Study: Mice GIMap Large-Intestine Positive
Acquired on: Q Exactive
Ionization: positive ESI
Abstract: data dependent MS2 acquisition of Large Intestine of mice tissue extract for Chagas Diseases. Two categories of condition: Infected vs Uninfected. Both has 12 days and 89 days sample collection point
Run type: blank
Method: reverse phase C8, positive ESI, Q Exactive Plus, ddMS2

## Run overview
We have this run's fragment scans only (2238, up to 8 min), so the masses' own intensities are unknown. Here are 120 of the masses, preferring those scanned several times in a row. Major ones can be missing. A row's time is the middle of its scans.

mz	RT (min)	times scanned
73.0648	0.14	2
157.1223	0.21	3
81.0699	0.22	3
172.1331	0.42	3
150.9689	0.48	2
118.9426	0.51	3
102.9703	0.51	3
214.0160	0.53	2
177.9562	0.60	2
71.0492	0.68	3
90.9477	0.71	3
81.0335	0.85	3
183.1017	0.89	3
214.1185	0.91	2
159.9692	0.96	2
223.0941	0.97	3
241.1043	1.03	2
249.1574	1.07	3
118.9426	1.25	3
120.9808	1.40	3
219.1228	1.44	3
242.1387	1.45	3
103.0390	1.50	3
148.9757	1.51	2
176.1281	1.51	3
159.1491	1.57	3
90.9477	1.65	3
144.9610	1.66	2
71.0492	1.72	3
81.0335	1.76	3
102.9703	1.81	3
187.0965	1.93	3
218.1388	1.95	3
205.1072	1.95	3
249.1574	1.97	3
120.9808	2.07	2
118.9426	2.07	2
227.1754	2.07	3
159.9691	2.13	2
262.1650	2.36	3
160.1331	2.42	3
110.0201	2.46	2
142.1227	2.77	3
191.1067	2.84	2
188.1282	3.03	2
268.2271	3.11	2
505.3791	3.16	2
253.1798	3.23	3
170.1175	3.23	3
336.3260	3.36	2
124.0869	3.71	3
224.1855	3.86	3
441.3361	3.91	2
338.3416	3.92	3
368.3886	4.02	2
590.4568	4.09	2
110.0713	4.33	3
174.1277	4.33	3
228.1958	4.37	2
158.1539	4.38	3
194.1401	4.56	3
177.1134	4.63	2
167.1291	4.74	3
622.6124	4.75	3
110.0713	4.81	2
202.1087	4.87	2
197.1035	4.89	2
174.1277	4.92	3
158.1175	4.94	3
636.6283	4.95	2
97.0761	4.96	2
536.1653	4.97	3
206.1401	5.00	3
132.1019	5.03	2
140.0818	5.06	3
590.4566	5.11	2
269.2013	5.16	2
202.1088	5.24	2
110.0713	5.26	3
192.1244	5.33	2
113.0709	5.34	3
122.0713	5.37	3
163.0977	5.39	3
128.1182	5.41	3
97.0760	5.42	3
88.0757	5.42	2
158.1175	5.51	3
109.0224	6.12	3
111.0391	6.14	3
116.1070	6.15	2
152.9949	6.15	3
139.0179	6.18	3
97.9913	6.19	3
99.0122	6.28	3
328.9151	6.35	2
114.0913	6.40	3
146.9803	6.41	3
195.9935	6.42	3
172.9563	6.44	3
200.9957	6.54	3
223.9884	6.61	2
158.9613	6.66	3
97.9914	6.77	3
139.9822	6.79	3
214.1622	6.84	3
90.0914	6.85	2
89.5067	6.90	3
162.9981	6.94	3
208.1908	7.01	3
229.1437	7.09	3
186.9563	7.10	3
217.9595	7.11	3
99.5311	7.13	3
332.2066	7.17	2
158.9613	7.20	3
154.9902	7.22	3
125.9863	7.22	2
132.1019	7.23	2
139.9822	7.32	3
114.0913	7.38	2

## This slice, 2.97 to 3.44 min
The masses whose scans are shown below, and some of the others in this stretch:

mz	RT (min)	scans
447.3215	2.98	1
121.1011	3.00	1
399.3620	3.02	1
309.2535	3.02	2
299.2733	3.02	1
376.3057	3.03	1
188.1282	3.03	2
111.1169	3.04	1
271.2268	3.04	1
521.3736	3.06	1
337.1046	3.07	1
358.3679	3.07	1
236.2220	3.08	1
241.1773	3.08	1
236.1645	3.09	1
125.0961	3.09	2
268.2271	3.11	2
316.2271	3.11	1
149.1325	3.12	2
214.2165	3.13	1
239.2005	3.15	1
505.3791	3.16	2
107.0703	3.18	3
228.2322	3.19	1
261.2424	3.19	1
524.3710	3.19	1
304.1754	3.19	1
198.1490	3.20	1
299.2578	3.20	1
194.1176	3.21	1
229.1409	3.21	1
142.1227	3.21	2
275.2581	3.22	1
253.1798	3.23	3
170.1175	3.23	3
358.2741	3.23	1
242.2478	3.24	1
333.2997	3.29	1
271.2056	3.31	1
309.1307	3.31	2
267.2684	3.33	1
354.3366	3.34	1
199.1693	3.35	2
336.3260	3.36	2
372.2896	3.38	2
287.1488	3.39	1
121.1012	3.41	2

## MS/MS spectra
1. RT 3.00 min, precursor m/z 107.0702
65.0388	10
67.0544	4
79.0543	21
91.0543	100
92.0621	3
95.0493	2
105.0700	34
Composition C4H11O3+; not identified further. This scan alone may not settle the call. Some main peaks are unassigned, so the spectrum may be mixed.

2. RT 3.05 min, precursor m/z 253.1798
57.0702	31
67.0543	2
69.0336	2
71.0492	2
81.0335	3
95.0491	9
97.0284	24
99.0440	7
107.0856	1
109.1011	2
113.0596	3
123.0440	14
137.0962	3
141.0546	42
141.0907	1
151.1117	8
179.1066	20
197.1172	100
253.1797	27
Ion C15H25O3+, likely [M+H]+ of C15H24O3; structure open.
Chance of each structure for C15H24O3 [M+H]+: 5,7-ditert-butyl-8-oxabicyclo[3.2.1]octane-3,6-dione, CC(C)(C)C1C(=O)C2(C(C)(C)C)CC(=O)CC1O2, p=0.09 | CC(C)(C)CC(=O)C=CC=CC(=O)OC(C)(C)C (in silico), p=0.04 | not listed, p=0.87
Peak formulas, by exact mass: 253.1797 C15H25O3+ precursor | 197.1172 C11H17O3+ loss of C4H8 | 179.1066 C11H15O2+ loss of C4H10O | 151.1117 C10H15O+ | 141.0546 C7H9O3+ | 123.0440 C7H7O2+ | 99.0440 C5H7O2+ | 97.0284 C5H5O2+ | 95.0491 C6H7O+ | 57.0702 C4H9+

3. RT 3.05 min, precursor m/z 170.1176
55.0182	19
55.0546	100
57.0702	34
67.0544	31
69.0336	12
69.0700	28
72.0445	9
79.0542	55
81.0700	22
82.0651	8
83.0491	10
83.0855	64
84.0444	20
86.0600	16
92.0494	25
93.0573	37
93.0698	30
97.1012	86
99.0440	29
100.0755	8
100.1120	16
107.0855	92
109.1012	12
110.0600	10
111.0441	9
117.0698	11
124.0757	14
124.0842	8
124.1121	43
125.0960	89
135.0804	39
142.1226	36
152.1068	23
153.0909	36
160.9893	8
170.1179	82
Composition C9H16NO2+; not identified further.
Peak formulas, by exact mass: 170.1179 C9H16NO2+ precursor | 153.0909 C9H13O2+ loss of NH3 | 152.1068 C9H14NO+ loss of H2O | 142.1226 C8H16NO+ loss of CO | 135.0804 C9H11O+ loss of H2O + NH3 | 125.0960 C8H13O+ loss of CH3NO | 124.1121 C8H14N+ loss of CH2O2 | 124.0757 C7H10NO+ loss of C2H6O | 117.0698 C9H9+ loss of 2 H2O + NH3 | 111.0441 C6H7O2+ loss of C3H9N | 110.0600 C6H8NO+ loss of C3H8O | 109.1012 C8H13+ loss of CH3NO2 | 107.0855 C8H11+ loss of CH5NO2 | 100.1120 C6H14N+ loss of C3H2O2 | 100.0755 C5H10NO+ loss of C4H6O | 99.0440 C5H7O2+ loss of C4H9N | 97.1012 C7H13+ loss of C2H3NO2 | 93.0698 C7H9+ loss of C2H7NO2 | 93.0573 C6H7N+• | 92.0494 C6H6N+ | 86.0600 C4H8NO+ loss of C5H8O | 84.0444 C4H6NO+ loss of C5H10O | 83.0855 C6H11+ loss of C3H5NO2 | 83.0491 C5H7O+ loss of C4H9NO | 82.0651 C5H8N+ loss of C4H8O2 | 81.0700 C6H9+ loss of C3H7NO2 | 79.0542 C6H7+ loss of C3H9NO2 | 72.0445 C3H6NO+ loss of C6H10O | 69.0700 C5H9+ | 69.0336 C4H5O+ | 67.0544 C5H7+ | 57.0702 C4H9+ | 55.0546 C4H7+ | 55.0182 C3H3O+

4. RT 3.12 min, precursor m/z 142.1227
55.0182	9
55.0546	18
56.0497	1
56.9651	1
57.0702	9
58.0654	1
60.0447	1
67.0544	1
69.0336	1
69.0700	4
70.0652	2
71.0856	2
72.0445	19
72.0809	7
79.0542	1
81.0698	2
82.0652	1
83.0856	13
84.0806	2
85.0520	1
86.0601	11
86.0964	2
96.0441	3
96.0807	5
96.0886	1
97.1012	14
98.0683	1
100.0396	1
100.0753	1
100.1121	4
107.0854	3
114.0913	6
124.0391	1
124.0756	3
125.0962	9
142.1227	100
Composition C8H16NO+; not identified further. Possibly formed in the source.
Peak formulas, by exact mass: 142.1227 C8H16NO+ precursor | 125.0962 C8H13O+ loss of NH3 | 114.0913 C6H12NO+ loss of C2H4 | 107.0854 C8H11+ loss of H2O + NH3 | 100.1121 C6H14N+ loss of C2H2O | 100.0753 C5H10NO+ loss of C3H6 | 97.1012 C7H13+ loss of CH3NO | 96.0807 C6H10N+ loss of C2H6O | 86.0964 C5H12N+ loss of C3H4O | 86.0601 C4H8NO+ loss of C4H8 | 84.0806 C5H10N+ loss of C3H6O | 83.0856 C6H11+ loss of C2H5NO | 82.0652 C5H8N+ loss of C3H8O | 81.0698 C6H9+ loss of C2H7NO | 79.0542 C6H7+ | 72.0809 C4H10N+ loss of C4H6O | 72.0445 C3H6NO+ loss of C5H10 | 71.0856 C5H11+ loss of C3H5NO | 70.0652 C4H8N+ loss of C4H8O | 69.0700 C5H9+ loss of C3H7NO | 69.0336 C4H5O+ loss of C4H11N | 67.0544 C5H7+ loss of C3H9NO | 60.0447 C2H6NO+ loss of C6H10 | 58.0654 C3H8N+ loss of C5H8O | 57.0702 C4H9+ loss of C4H7NO | 56.0497 C3H6N+ loss of C5H10O | 55.0546 C4H7+ loss of C4H9NO | 55.0182 C3H3O+ loss of C5H13N

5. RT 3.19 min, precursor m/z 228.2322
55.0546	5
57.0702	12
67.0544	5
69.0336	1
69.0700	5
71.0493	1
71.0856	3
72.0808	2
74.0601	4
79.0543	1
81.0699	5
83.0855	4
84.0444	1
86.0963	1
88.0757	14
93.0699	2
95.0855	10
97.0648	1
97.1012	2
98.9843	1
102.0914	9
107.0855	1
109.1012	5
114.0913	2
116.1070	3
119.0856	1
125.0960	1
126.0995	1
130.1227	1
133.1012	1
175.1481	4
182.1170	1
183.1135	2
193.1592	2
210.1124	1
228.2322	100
Tentatively Tetradecanamide, CCCCCCCCCCCCCC(N)=O or a related isomer (C14H29NO, [M+H]+).
Peak formulas, by exact mass: 228.2322 C14H30NO+ precursor | 130.1227 C7H16NO+ loss of C7H14 | 125.0960 C8H13O+ | 116.1070 C6H14NO+ | 114.0913 C6H12NO+ | 109.1012 C8H13+ | 107.0855 C8H11+ | 102.0914 C5H12NO+ | 97.1012 C7H13+ | 97.0648 C6H9O+ | 95.0855 C7H11+ | 93.0699 C7H9+ | 88.0757 C4H10NO+ | 86.0963 C5H12N+ | 83.0855 C6H11+ | 81.0699 C6H9+ | 79.0543 C6H7+ | 74.0601 C3H8NO+ | 72.0808 C4H10N+ | 71.0856 C5H11+ | 71.0493 C4H7O+ | 69.0700 C5H9+ | 69.0336 C4H5O+ | 67.0544 C5H7+ | 57.0702 C4H9+ | 55.0546 C4H7+

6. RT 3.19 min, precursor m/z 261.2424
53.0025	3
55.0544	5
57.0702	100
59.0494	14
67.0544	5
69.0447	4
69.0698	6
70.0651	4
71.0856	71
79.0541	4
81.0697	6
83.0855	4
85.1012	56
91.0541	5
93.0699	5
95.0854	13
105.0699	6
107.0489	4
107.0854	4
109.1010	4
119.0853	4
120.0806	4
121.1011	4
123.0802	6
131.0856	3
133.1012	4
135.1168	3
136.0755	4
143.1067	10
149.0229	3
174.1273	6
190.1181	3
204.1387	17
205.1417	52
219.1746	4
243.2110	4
Ion C15H33O3+, likely [M+H]+ of C15H32O3; structure open.
Peak formulas, by exact mass: 143.1067 C8H15O2+ | 121.1011 C9H13+ | 109.1010 C8H13+ | 107.0854 C8H11+ | 95.0854 C7H11+ | 93.0699 C7H9+ | 85.1012 C6H13+ | 81.0697 C6H9+ | 71.0856 C5H11+ | 69.0698 C5H9+ | 67.0544 C5H7+ | 59.0494 C3H7O+ | 57.0702 C4H9+ | 55.0544 C4H7+

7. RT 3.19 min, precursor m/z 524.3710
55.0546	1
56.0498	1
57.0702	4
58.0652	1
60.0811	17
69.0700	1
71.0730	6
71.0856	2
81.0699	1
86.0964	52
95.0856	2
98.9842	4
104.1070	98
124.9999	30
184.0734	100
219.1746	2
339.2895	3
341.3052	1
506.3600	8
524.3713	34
[M+H]+ of LPC 18:0, C26H54NO7P (rule-based lipid annotation). The spectrum gives chain length, not branching or attachment site.
Peak formulas, by exact mass: 524.3713 C26H55NO7P+ precursor | 506.3600 C26H53NO6P+ loss of H2O | 184.0734 C5H15NO4P+ | 124.9999 C2H6O4P+ | 104.1070 C5H14NO+ | 86.0964 C5H12N+ | 60.0811 C3H10N+ | 57.0702 C4H9+

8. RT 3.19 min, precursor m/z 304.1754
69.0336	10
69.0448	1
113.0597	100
Composition C14H26NO6+; not identified further.
Peak formulas, by exact mass: 113.0597 C6H9O2+ | 69.0336 C4H5O+

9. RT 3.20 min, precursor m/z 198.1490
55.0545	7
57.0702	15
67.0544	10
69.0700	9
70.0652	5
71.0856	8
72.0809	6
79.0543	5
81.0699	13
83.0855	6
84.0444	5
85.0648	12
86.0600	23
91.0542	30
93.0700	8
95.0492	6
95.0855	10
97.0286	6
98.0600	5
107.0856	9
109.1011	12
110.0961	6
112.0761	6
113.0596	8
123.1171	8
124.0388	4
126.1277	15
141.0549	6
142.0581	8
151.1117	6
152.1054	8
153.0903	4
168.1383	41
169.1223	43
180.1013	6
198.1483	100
Composition C11H20NO2+; not identified further.
Peak formulas, by exact mass: 198.1483 C11H20NO2+ precursor | 169.1223 C10H17O2+ loss of CH3N | 168.1383 C10H18NO+ loss of CH2O | 153.0903 C9H13O2+ loss of C2H7N | 151.1117 C10H15O+ loss of CH5NO | 126.1277 C8H16N+ loss of C3H4O2 | 123.1171 C9H15+ loss of C2H5NO2 | 113.0596 C6H9O2+ loss of C5H11N | 112.0761 C6H10NO+ loss of C5H10O | 110.0961 C7H12N+ loss of C4H8O2 | 109.1011 C8H13+ loss of C3H7NO2 | 107.0856 C8H11+ loss of C3H9NO2 | 98.0600 C5H8NO+ | 97.0286 C5H5O2+ | 95.0855 C7H11+ | 95.0492 C6H7O+ | 93.0700 C7H9+ | 91.0542 C7H7+ | 86.0600 C4H8NO+ | 85.0648 C5H9O+ | 84.0444 C4H6NO+ | 83.0855 C6H11+ | 81.0699 C6H9+ | 79.0543 C6H7+ | 72.0809 C4H10N+ | 71.0856 C5H11+ | 70.0652 C4H8N+ | 69.0700 C5H9+ | 67.0544 C5H7+ | 57.0702 C4H9+ | 55.0545 C4H7+

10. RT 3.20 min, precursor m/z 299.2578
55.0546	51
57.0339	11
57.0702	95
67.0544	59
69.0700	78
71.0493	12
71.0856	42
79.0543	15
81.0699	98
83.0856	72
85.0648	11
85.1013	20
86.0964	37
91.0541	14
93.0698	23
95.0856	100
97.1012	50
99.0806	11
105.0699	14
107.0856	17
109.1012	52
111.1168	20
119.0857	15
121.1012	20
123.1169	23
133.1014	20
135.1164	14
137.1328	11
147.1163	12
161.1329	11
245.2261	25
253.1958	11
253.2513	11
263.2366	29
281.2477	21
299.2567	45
Mass differences fit H2O to 281.2477, 2 H2O to 263.2366, CH2O2 to 253.2513, 3 H2O to 245.2261. By mass alone: 137.1328 C10H17+, 123.1169 C9H15+, 111.1168 C8H15+, 109.1012 C8H13+, 99.0806 C6H11O+, 97.1012 C7H13+, 95.0856 C7H11+, 93.0698 C7H9+, 91.0541 C7H7+, 86.0964 C5H12N+, 85.1013 C6H13+, 85.0648 C5H9O+, 83.0856 C6H11+, 81.0699 C6H9+, 79.0543 C6H7+, 71.0856 C5H11+, 71.0493 C4H7O+, 69.0700 C5H9+, 67.0544 C5H7+, 57.0702 C4H9+, 57.0339 C3H5O+, 55.0546 C4H7+. Often a marker: 86.0964 (leucine or isoleucine immonium); isomers are possible. No confident formula. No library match.

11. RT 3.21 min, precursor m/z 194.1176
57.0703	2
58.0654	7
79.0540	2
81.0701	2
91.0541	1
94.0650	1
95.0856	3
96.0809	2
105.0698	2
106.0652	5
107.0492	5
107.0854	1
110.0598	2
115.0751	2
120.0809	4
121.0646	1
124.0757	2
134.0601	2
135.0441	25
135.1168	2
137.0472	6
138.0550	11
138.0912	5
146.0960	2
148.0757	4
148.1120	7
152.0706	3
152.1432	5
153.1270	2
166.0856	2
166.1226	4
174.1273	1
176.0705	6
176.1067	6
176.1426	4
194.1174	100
Composition C11H16NO2+; not identified further.
Peak formulas, by exact mass: 194.1174 C11H16NO2+ precursor | 176.1067 C11H14NO+ loss of H2O | 166.1226 C10H16NO+ loss of CO | 166.0856 C9H12NO2+ loss of C2H4 | 152.0706 C8H10NO2+ loss of C3H6 | 148.1120 C10H14N+ loss of CH2O2 | 148.0757 C9H10NO+ loss of C2H6O | 146.0960 C10H12N+ loss of CH4O2 | 138.0912 C8H12NO+ loss of C3H4O | 138.0550 C7H8NO2+ loss of C4H8 | 135.1168 C10H15+ loss of CHNO2 | 135.0441 C8H7O2+ loss of C3H9N | 134.0601 C8H8NO+ loss of C3H8O | 124.0757 C7H10NO+ loss of C4H6O | 121.0646 C8H9O+ loss of C3H7NO | 120.0809 C8H10N+ loss of C3H6O2 | 115.0751 C6H11O2+ loss of C5H5N | 110.0598 C6H8NO+ loss of C5H8O | 107.0854 C8H11+ loss of C3H5NO2 | 107.0492 C7H7O+ loss of C4H9NO | 106.0652 C7H8N+ loss of C4H8O2 | 105.0698 C8H9+ loss of C3H7NO2 | 96.0809 C6H10N+ loss of C5H6O2 | 95.0856 C7H11+ loss of C4H5NO2 | 94.0650 C6H8N+ | 91.0541 C7H7+ | 81.0701 C6H9+ | 79.0540 C6H7+ | 58.0654 C3H8N+ | 57.0703 C4H9+

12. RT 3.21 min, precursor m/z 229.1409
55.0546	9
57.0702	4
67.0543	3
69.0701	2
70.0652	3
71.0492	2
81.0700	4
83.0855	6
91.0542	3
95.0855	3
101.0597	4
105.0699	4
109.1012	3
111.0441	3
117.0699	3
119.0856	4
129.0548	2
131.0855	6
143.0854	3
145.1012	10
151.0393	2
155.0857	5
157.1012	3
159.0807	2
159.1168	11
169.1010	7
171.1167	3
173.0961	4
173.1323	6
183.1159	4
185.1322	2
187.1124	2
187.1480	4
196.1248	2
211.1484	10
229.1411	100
By mass alone: 70.0652 C4H8N+, 57.0702 C4H9+. Often a marker: 70.0652 (proline immonium); isomers are possible. No confident formula. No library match.

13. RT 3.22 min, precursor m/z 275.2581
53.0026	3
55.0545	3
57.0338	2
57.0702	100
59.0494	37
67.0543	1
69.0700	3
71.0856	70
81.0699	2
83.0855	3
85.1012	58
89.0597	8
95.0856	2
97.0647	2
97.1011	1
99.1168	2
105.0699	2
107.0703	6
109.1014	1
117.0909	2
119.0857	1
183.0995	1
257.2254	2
Ion C16H35O3+, likely [M+H]+ of C16H34O3; structure open.
Chance of each structure for C16H34O3 [M+H]+: 1-(1-decoxypropan-2-yloxy)propan-2-ol, CCCCCCCCCCOCC(C)OCC(C)O, p=0.11 | CC(C)CCCC(C)CCOCC(C)OCC(C)O (in silico), p=0.08 | not listed, p=0.81
Peak formulas, by exact mass: 107.0703 C4H11O3+ | 85.1012 C6H13+ | 71.0856 C5H11+ | 59.0494 C3H7O+ | 57.0702 C4H9+

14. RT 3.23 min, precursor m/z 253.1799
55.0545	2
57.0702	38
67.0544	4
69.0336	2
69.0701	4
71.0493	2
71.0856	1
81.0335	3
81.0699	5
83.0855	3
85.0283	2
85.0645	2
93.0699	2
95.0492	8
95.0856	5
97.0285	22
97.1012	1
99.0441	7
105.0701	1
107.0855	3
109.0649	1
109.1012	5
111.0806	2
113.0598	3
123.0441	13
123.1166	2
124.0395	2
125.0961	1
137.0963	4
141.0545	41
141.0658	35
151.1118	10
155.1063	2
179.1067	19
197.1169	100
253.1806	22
Ion C15H25O3+, likely [M+H]+ of C15H24O3; structure open.
Chance of each structure for C15H24O3 [M+H]+: 5,7-ditert-butyl-8-oxabicyclo[3.2.1]octane-3,6-dione, CC(C)(C)C1C(=O)C2(C(C)(C)C)CC(=O)CC1O2, p=0.09 | CC(C)(C)CC(=O)C=CC=CC(=O)OC(C)(C)C (in silico), p=0.04 | not listed, p=0.87
Peak formulas, by exact mass: 253.1806 C15H25O3+ precursor | 197.1169 C11H17O3+ loss of C4H8 | 179.1067 C11H15O2+ loss of C4H10O | 151.1118 C10H15O+ | 141.0545 C7H9O3+ | 123.0441 C7H7O2+ | 109.1012 C8H13+ | 99.0441 C5H7O2+ | 97.0285 C5H5O2+ | 95.0856 C7H11+ | 95.0492 C6H7O+ | 81.0699 C6H9+ | 67.0544 C5H7+ | 57.0702 C4H9+

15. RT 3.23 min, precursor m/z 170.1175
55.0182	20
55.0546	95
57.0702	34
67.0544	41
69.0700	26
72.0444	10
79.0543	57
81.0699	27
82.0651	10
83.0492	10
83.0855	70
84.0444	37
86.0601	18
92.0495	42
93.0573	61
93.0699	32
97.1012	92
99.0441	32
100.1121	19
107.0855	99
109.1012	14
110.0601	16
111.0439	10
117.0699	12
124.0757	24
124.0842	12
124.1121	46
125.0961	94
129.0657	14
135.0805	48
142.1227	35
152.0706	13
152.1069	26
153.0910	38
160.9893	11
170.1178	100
Composition C9H16NO2+; not identified further.
Peak formulas, by exact mass: 170.1178 C9H16NO2+ precursor | 153.0910 C9H13O2+ loss of NH3 | 152.1069 C9H14NO+ loss of H2O | 142.1227 C8H16NO+ loss of CO | 135.0805 C9H11O+ loss of H2O + NH3 | 125.0961 C8H13O+ loss of CH3NO | 124.1121 C8H14N+ loss of CH2O2 | 124.0757 C7H10NO+ loss of C2H6O | 117.0699 C9H9+ loss of 2 H2O + NH3 | 111.0439 C6H7O2+ loss of C3H9N | 110.0601 C6H8NO+ loss of C3H8O | 109.1012 C8H13+ loss of CH3NO2 | 107.0855 C8H11+ loss of CH5NO2 | 100.1121 C6H14N+ loss of C3H2O2 | 99.0441 C5H7O2+ loss of C4H9N | 97.1012 C7H13+ loss of C2H3NO2 | 93.0699 C7H9+ loss of C2H7NO2 | 93.0573 C6H7N+• | 92.0495 C6H6N+ | 86.0601 C4H8NO+ loss of C5H8O | 84.0444 C4H6NO+ loss of C5H10O | 83.0855 C6H11+ loss of C3H5NO2 | 83.0492 C5H7O+ loss of C4H9NO | 82.0651 C5H8N+ loss of C4H8O2 | 81.0699 C6H9+ loss of C3H7NO2 | 79.0543 C6H7+ loss of C3H9NO2 | 72.0444 C3H6NO+ loss of C6H10O | 69.0700 C5H9+ | 67.0544 C5H7+ | 57.0702 C4H9+ | 55.0546 C4H7+ | 55.0182 C3H3O+

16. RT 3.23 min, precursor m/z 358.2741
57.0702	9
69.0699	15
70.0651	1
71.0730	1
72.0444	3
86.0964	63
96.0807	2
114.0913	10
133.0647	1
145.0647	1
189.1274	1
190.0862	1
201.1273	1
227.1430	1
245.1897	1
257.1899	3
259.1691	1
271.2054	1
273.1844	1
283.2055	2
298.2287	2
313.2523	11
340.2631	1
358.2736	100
Composition C23H36NO2+; not identified further.
Peak formulas, by exact mass: 358.2736 C23H36NO2+ precursor | 313.2523 C22H33O+ loss of CH3NO | 257.1899 C18H25O+ | 114.0913 C6H12NO+ | 86.0964 C5H12N+ | 72.0444 C3H6NO+ | 69.0699 C5H9+ | 57.0702 C4H9+

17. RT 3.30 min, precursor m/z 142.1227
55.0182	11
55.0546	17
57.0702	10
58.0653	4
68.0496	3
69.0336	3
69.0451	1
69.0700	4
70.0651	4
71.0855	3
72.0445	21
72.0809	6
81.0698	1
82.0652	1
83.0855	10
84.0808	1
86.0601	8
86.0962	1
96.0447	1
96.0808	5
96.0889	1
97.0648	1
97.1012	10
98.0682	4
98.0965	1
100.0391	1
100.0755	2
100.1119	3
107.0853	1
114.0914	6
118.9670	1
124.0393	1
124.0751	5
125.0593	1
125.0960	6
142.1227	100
Composition C8H16NO+; not identified further.
Peak formulas, by exact mass: 142.1227 C8H16NO+ precursor | 125.0960 C8H13O+ loss of NH3 | 114.0914 C6H12NO+ loss of C2H4 | 107.0853 C8H11+ loss of H2O + NH3 | 100.1119 C6H14N+ loss of C2H2O | 100.0755 C5H10NO+ loss of C3H6 | 98.0965 C6H12N+ loss of C2H4O | 97.1012 C7H13+ loss of CH3NO | 97.0648 C6H9O+ loss of C2H7N | 96.0808 C6H10N+ loss of C2H6O | 86.0962 C5H12N+ loss of C3H4O | 86.0601 C4H8NO+ loss of C4H8 | 84.0808 C5H10N+ loss of C3H6O | 83.0855 C6H11+ loss of C2H5NO | 82.0652 C5H8N+ loss of C3H8O | 81.0698 C6H9+ loss of C2H7NO | 72.0809 C4H10N+ loss of C4H6O | 72.0445 C3H6NO+ loss of C5H10 | 71.0855 C5H11+ loss of C3H5NO | 70.0651 C4H8N+ loss of C4H8O | 69.0700 C5H9+ loss of C3H7NO | 69.0336 C4H5O+ loss of C4H11N | 68.0496 C4H6N+ loss of C4H10O | 58.0653 C3H8N+ loss of C5H8O | 57.0702 C4H9+ loss of C4H7NO | 55.0546 C4H7+ loss of C4H9NO | 55.0182 C3H3O+ loss of C5H13N

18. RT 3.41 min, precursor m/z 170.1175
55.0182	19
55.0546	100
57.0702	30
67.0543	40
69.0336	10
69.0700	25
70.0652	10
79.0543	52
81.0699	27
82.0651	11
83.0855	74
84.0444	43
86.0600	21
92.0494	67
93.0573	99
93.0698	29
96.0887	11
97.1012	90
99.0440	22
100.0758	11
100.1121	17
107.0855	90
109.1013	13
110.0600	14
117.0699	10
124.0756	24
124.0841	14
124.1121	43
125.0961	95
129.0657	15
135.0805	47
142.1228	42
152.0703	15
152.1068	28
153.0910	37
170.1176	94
Composition C9H16NO2+; not identified further.
Peak formulas, by exact mass: 170.1176 C9H16NO2+ precursor | 153.0910 C9H13O2+ loss of NH3 | 152.1068 C9H14NO+ loss of H2O | 142.1228 C8H16NO+ loss of CO | 135.0805 C9H11O+ loss of H2O + NH3 | 125.0961 C8H13O+ loss of CH3NO | 124.1121 C8H14N+ loss of CH2O2 | 124.0756 C7H10NO+ loss of C2H6O | 117.0699 C9H9+ loss of 2 H2O + NH3 | 110.0600 C6H8NO+ loss of C3H8O | 109.1013 C8H13+ loss of CH3NO2 | 107.0855 C8H11+ loss of CH5NO2 | 100.1121 C6H14N+ loss of C3H2O2 | 100.0758 C5H10NO+ loss of C4H6O | 99.0440 C5H7O2+ loss of C4H9N | 97.1012 C7H13+ loss of C2H3NO2 | 93.0698 C7H9+ loss of C2H7NO2 | 93.0573 C6H7N+• | 92.0494 C6H6N+ | 86.0600 C4H8NO+ loss of C5H8O | 84.0444 C4H6NO+ loss of C5H10O | 83.0855 C6H11+ loss of C3H5NO2 | 82.0651 C5H8N+ loss of C4H8O2 | 81.0699 C6H9+ loss of C3H7NO2 | 79.0543 C6H7+ loss of C3H9NO2 | 70.0652 C4H8N+ | 69.0700 C5H9+ | 69.0336 C4H5O+ | 67.0543 C5H7+ | 57.0702 C4H9+ | 55.0546 C4H7+ | 55.0182 C3H3O+

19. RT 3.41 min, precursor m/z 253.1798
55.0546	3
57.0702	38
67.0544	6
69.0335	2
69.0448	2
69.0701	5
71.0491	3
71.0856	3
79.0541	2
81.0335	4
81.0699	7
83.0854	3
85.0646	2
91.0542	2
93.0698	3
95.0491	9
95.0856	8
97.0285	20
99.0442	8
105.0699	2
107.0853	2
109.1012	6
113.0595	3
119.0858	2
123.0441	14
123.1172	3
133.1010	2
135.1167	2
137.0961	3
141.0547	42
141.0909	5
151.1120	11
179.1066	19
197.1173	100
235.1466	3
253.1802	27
Ion C15H25O3+, likely [M+H]+ of C15H24O3; structure open.
Chance of each structure for C15H24O3 [M+H]+: 5,7-ditert-butyl-8-oxabicyclo[3.2.1]octane-3,6-dione, CC(C)(C)C1C(=O)C2(C(C)(C)C)CC(=O)CC1O2, p=0.09 | CC(C)(C)CC(=O)C=CC=CC(=O)OC(C)(C)C (in silico), p=0.04 | not listed, p=0.87
Peak formulas, by exact mass: 253.1802 C15H25O3+ precursor | 197.1173 C11H17O3+ loss of C4H8 | 179.1066 C11H15O2+ loss of C4H10O | 151.1120 C10H15O+ | 141.0909 C8H13O2+ | 141.0547 C7H9O3+ | 123.0441 C7H7O2+ | 109.1012 C8H13+ | 99.0442 C5H7O2+ | 97.0285 C5H5O2+ | 95.0856 C7H11+ | 95.0491 C6H7O+ | 81.0699 C6H9+ | 81.0335 C5H5O+ | 69.0701 C5H9+ | 67.0544 C5H7+ | 57.0702 C4H9+

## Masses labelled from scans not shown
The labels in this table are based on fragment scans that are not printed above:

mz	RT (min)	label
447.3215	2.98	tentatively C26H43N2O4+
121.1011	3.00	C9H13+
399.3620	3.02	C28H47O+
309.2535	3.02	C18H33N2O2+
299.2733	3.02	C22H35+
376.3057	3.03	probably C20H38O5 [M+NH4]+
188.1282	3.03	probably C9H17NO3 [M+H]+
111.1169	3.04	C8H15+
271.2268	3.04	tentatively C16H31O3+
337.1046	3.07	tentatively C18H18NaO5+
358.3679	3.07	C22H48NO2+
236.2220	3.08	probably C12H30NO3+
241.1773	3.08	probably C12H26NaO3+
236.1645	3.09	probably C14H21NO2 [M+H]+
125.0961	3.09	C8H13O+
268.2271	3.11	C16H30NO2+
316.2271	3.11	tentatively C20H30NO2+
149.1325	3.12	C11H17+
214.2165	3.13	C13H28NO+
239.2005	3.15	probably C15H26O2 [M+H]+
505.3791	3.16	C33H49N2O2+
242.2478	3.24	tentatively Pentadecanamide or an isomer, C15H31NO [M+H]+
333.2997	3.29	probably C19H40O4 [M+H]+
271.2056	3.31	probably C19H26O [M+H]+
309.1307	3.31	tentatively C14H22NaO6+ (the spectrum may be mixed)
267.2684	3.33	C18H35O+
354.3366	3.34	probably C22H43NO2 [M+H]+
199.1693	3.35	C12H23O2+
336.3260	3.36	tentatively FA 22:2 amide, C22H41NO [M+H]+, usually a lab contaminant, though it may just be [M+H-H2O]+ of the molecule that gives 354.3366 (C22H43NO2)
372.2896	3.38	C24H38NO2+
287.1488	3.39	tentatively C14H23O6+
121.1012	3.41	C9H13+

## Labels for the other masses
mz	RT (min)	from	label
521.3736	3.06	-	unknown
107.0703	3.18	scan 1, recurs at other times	probably C4H11O3+ (the spectrum may be mixed) (perhaps background, or a peak's tail)
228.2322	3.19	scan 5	tentatively Tetradecanamide or an isomer, C14H29NO [M+H]+, usually a lab contaminant
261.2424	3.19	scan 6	probably C15H32O3 [M+H]+
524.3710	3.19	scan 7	LPC 18:0, C26H54NO7P [M+H]+
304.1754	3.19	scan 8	C14H26NO6+
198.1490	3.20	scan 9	C11H20NO2+
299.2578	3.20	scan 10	unknown
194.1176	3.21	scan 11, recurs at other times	C11H16NO2+ (perhaps background, or a peak's tail)
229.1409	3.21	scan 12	unknown
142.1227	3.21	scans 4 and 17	C8H16NO+
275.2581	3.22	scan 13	probably C16H34O3 [M+H]+
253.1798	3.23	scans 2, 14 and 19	probably C15H24O3 [M+H]+
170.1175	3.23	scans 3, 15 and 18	C9H16NO2+
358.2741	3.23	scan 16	C23H36NO2+